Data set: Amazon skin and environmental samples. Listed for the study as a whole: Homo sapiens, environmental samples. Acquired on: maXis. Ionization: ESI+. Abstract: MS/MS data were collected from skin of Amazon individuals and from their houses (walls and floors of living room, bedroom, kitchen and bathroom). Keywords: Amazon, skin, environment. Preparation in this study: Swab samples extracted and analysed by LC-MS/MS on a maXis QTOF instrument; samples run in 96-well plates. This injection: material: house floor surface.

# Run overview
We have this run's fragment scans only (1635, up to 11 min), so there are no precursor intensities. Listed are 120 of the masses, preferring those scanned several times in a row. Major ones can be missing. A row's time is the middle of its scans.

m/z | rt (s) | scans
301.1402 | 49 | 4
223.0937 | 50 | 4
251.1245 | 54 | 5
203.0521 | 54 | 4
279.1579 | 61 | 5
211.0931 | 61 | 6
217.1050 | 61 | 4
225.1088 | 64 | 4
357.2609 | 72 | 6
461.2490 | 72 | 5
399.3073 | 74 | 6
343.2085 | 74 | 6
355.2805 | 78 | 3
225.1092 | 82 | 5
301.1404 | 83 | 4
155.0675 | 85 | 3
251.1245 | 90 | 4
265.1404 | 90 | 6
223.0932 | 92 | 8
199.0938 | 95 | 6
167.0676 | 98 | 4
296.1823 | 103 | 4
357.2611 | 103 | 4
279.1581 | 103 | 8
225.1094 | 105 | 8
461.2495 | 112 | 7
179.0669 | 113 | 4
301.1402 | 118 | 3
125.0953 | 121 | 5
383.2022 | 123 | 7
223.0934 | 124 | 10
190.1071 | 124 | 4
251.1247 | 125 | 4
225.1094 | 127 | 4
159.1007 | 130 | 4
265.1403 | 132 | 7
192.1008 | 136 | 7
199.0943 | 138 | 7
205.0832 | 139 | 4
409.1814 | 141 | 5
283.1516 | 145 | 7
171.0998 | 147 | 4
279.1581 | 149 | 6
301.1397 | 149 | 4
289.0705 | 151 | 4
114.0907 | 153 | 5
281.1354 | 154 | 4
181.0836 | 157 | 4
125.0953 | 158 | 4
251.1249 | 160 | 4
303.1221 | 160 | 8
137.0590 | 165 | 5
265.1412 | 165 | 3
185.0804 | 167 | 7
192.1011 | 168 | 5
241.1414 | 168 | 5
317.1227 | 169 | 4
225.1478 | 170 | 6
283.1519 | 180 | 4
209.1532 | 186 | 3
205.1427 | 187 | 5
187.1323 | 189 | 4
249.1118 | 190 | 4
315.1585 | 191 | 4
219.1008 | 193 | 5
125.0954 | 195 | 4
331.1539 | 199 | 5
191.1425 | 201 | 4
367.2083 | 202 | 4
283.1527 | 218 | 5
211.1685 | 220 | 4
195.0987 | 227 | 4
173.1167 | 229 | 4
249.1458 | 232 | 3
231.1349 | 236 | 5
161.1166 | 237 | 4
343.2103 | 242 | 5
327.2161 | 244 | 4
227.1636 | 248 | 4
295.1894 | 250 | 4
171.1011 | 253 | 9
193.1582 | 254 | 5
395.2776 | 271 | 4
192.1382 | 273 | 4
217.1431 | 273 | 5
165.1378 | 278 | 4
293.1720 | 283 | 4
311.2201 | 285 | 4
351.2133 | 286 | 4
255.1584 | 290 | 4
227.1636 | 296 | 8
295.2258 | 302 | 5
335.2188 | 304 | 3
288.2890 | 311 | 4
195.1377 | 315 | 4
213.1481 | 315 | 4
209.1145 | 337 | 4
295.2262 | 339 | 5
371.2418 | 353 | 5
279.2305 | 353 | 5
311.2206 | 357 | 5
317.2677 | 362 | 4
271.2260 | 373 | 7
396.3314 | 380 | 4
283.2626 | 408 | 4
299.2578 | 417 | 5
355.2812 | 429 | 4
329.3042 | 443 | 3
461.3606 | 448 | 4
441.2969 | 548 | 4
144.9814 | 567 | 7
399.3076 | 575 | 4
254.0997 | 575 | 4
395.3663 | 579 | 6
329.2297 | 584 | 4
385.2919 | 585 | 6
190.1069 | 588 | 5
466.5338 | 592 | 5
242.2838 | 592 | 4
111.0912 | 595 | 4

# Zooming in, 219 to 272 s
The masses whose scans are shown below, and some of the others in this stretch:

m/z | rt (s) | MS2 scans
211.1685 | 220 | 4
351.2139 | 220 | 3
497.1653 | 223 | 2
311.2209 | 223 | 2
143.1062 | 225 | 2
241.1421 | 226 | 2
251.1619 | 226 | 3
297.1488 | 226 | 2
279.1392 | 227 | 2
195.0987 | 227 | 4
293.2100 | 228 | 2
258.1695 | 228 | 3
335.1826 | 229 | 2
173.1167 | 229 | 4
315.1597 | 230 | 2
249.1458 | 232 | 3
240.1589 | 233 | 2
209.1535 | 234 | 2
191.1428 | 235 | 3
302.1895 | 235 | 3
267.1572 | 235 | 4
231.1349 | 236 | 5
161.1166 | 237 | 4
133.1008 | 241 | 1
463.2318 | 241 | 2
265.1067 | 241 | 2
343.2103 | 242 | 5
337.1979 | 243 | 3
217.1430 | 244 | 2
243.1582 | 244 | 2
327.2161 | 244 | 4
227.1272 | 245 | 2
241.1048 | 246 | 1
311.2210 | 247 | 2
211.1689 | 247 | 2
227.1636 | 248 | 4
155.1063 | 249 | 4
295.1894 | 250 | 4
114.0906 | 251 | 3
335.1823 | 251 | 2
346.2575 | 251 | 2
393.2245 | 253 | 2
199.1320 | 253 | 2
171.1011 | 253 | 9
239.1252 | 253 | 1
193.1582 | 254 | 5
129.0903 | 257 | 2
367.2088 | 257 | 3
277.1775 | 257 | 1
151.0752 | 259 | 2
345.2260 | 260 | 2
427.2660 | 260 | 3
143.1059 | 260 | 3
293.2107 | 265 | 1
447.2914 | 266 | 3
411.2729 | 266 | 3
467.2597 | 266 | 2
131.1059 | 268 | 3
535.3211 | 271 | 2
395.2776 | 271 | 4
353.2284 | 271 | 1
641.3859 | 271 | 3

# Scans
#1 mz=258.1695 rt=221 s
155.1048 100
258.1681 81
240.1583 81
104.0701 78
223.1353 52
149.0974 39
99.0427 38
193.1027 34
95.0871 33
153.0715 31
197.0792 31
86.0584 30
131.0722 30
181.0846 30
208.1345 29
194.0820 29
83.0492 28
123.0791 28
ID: Ion formula C13H24NO4+; adduct and structure open. A better scan would help confirm this. Some main peaks are unassigned, so the spectrum may be mixed.

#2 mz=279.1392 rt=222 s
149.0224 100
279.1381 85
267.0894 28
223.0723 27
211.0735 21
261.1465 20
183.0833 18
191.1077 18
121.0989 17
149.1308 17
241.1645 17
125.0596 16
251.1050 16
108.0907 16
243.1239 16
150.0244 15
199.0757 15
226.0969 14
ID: Best ion formula, uncertain: C19H19O2+. A better scan would help confirm this. Some main peaks are unassigned, so the spectrum may be mixed.

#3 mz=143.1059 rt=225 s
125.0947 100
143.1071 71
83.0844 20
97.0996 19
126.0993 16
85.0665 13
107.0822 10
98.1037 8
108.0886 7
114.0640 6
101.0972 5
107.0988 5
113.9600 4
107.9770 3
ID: Best ion formula, uncertain: C8H15O2+. A better scan would help confirm this.

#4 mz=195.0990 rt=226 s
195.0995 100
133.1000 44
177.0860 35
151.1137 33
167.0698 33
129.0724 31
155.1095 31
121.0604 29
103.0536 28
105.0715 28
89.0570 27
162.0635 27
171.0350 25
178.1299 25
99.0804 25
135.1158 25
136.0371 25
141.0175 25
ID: Best ion formula, uncertain: C9H16NaO3+. A better scan would help confirm this. Some main peaks are unassigned, so the spectrum may be mixed.

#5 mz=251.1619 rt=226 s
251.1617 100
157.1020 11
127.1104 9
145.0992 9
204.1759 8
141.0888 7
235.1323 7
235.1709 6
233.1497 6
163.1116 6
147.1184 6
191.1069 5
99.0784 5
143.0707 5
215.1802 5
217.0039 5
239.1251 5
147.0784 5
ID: Best ion formula, uncertain: C13H24NaO3+.

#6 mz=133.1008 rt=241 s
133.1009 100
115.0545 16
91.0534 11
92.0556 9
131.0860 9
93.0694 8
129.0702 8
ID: Best ion formula, uncertain: C10H13+.

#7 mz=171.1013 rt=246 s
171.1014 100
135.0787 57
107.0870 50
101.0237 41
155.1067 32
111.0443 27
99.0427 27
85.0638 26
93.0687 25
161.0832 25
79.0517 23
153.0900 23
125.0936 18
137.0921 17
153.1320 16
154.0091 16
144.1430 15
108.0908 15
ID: Best ion formula, uncertain: C9H15O3+.

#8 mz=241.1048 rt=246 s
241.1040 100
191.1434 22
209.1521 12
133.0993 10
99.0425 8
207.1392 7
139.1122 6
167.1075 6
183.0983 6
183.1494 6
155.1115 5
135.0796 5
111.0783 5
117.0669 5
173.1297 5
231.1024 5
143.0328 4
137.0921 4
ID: By mass alone: 139.1122 C9H15O+. No confident formula. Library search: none.

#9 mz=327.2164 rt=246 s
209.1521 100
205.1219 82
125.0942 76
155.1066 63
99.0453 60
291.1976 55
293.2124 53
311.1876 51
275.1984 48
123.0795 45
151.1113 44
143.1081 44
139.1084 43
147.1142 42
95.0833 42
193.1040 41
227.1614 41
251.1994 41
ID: Best ion formula, uncertain: C18H31O5+. A better scan would help confirm this. Some main peaks are unassigned, so the spectrum may be mixed.

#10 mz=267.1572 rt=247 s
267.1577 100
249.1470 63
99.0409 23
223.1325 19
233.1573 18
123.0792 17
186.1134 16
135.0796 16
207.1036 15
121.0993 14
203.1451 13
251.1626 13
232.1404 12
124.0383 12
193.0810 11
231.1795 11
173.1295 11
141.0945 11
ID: Best ion formula, uncertain: C13H24NaO4+.

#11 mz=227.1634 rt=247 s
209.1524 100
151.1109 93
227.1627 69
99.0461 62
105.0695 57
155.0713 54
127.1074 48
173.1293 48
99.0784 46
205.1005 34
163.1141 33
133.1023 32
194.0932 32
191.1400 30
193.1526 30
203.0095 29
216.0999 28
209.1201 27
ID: Best ion formula, uncertain: C13H23O3+. Some main peaks are unassigned, so the spectrum may be mixed.

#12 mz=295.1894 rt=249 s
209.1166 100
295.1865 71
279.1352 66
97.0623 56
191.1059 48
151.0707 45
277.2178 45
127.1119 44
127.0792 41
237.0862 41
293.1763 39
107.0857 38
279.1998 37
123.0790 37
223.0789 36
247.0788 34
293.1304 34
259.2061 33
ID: By mass alone: 107.0857 C8H11+. No confident formula. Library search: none.

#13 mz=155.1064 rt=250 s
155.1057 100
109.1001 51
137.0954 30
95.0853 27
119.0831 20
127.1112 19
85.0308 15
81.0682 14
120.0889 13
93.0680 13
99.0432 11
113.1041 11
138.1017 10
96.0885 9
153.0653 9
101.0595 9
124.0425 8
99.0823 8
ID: Ion formula C9H15O2+; adduct and structure open.

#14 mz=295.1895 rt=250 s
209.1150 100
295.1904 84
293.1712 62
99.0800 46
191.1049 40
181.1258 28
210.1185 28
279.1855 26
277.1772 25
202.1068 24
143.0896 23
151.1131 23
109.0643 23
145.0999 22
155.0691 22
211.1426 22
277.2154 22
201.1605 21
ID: Ion formula C17H27O4+; adduct and structure open. A better scan would help confirm this. Some main peaks are unassigned, so the spectrum may be mixed.

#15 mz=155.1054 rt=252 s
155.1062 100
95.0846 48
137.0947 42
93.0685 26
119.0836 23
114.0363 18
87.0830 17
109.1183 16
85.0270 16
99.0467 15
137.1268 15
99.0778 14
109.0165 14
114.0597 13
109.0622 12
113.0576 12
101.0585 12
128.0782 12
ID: Precursor loses H2O to 137.0947, 2 H2O to 119.0836, C2H6O to 109.0622, C2H4O2 to 95.0846. No confident formula. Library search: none.

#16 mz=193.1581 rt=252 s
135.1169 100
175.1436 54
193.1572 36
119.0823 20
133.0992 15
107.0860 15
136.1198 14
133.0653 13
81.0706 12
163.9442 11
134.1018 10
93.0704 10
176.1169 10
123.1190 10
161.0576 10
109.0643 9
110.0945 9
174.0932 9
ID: Ion formula C13H21O+; adduct and structure open. A better scan would help confirm this.

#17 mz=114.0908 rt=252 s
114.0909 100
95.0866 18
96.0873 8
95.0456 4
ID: Ion formula C6H12NO+; adduct and structure open. A better scan would help confirm this.

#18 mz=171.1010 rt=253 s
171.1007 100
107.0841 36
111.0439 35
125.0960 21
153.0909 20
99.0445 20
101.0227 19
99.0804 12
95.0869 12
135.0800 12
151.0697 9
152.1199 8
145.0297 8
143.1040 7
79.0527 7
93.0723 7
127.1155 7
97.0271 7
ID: Ion formula C9H15O3+; adduct and structure open.

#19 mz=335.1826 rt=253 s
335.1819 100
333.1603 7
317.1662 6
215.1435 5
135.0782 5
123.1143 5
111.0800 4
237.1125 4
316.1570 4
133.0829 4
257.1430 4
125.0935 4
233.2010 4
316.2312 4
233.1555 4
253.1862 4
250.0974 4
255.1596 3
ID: Best ion formula, uncertain: C17H28NaO5+. A better scan would help confirm this.

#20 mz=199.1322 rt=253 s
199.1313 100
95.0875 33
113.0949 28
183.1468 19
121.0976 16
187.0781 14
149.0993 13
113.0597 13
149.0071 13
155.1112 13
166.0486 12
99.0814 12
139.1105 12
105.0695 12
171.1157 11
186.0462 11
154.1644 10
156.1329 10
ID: Precursor loses C2H4O2 to 139.1105. By mass alone: 99.0814 C6H11O+. No confident formula. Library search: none.

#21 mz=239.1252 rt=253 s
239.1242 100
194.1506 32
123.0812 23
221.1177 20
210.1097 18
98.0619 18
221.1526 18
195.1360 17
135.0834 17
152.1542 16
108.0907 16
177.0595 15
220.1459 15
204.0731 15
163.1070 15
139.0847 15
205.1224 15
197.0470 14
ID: Best ion formula, uncertain: C11H20NaO4+. Another ion of the same compound would help confirm this. Some main peaks are unassigned, so the spectrum may be mixed.

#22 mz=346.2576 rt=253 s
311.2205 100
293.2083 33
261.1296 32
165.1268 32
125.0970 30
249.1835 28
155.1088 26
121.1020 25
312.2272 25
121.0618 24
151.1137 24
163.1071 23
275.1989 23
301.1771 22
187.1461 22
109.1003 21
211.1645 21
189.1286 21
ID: Best ion formula, uncertain: C18H36NO5+. A better scan would help confirm this.

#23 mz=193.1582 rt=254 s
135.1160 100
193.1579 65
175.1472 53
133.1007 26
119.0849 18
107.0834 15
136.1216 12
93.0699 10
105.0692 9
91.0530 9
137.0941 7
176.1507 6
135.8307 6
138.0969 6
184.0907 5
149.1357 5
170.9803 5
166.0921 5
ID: Likely formula C13H20O ([M+H]+, ion C13H21O+).
Candidates for C13H20O [M+H]+, with the chance of each: Ionone, CC(=O)C=CC1C(C)=CCCC1(C)C: 9% | 1-(3-methyl-6-prop-1-en-2-ylcyclohex-2-en-1-yl)propan-2-one, C=C(C)C1CCC(C)=CC1CC(C)=O: 5% | pseudoionone, CC(=O)C=CC=C(C)CCC=C(C)C: 4% | none of these: 82%
Annotated peaks: 193.1579: C13H21O+ precursor | 175.1472: C13H19+ (H2O lost) | 135.1160: C10H15+ (C3H6O lost) | 133.1007: C10H13+ (C3H8O lost) | 119.0849: C9H11+ (C4H10O lost) | 105.0692: C8H9+ (C5H12O lost) | 93.0699: C7H9+

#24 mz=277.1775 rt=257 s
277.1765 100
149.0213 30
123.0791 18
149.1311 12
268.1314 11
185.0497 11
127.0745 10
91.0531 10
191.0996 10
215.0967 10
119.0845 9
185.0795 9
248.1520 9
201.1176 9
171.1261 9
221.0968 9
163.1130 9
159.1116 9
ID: Best ion formula, uncertain: C15H26NaO3+.

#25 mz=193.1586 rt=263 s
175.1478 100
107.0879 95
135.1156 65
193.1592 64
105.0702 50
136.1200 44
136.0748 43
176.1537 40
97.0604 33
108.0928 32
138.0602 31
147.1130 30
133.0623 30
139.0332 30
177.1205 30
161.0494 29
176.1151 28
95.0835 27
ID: Ion formula C13H21O+; adduct and structure open. Some main peaks are unassigned, so the spectrum may be mixed.

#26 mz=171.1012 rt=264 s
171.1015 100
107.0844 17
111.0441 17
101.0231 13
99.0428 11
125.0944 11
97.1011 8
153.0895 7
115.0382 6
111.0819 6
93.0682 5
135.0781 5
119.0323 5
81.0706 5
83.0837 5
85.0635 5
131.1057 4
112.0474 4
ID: Ion formula C9H15O3+; adduct and structure open. A better scan would help confirm this.

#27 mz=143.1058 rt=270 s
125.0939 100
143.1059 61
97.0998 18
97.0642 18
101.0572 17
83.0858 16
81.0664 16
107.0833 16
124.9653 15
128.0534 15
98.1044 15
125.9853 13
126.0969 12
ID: Best ion formula, uncertain: C8H15O2+. A better scan would help confirm this.

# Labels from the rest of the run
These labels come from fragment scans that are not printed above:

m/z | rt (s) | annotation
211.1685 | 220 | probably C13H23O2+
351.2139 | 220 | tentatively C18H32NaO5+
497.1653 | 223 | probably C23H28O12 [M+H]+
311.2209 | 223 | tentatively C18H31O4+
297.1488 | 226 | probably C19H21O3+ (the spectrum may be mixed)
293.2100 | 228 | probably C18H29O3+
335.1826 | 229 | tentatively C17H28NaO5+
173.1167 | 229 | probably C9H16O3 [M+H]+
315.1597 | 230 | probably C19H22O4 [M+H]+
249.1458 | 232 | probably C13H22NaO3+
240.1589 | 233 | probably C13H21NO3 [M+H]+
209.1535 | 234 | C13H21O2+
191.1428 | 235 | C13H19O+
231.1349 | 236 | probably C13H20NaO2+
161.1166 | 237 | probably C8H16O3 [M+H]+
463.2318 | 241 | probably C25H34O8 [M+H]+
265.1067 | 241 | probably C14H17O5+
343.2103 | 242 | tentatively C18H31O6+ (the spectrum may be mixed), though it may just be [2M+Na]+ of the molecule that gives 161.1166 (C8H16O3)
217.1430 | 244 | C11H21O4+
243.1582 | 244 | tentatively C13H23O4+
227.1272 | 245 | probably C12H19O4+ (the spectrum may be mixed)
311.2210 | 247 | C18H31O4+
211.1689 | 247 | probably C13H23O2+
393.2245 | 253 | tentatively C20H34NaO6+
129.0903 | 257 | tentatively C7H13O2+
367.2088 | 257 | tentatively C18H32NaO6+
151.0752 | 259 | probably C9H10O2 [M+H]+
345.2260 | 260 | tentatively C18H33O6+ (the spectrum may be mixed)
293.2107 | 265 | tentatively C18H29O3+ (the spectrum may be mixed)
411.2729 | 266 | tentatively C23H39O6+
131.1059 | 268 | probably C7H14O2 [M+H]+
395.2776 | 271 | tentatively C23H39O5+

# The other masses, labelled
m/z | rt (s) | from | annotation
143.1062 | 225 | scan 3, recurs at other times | tentatively C8H15O2+ (perhaps background, or a peak's tail)
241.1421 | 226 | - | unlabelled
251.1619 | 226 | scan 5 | tentatively C13H24NaO3+
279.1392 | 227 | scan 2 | tentatively C19H19O2+ (the spectrum may be mixed)
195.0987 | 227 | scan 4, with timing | probably [M+Na]+ of the molecule that gives 173.1167 (C9H16O3)
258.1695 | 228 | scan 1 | probably C13H24NO4+ (the spectrum may be mixed)
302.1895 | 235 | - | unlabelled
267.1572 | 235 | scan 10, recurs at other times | tentatively C13H24NaO4+ (perhaps background, or a peak's tail)
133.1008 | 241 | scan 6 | tentatively C10H13+
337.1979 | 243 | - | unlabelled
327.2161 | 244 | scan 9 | tentatively C18H31O5+ (the spectrum may be mixed)
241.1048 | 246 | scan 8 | unlabelled
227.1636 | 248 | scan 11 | tentatively C13H23O3+ (the spectrum may be mixed)
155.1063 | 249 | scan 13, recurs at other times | probably C9H15O2+ (perhaps background, or a peak's tail)
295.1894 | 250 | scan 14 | probably C17H27O4+ (the spectrum may be mixed)
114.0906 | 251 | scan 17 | probably C6H12NO+
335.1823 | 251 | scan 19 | tentatively C17H28NaO5+
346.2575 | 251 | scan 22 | tentatively C18H36NO5+
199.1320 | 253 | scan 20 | unlabelled
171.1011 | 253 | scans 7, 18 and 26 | tentatively C9H15O3+
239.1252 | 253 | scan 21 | tentatively C11H20NaO4+ (the spectrum may be mixed)
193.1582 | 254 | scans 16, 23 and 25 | probably C13H20O [M+H]+
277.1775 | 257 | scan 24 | tentatively C15H26NaO3+
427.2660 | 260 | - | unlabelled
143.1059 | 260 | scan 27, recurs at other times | tentatively C8H15O2+ (perhaps background, or a peak's tail)
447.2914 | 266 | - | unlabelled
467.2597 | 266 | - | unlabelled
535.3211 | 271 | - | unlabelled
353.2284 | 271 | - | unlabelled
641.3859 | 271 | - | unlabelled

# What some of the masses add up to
- At 229 s, 2 masses probably come from one molecule, C9H16O3: 173.1167 [M+H]+ and 195.0987 [M+Na]+.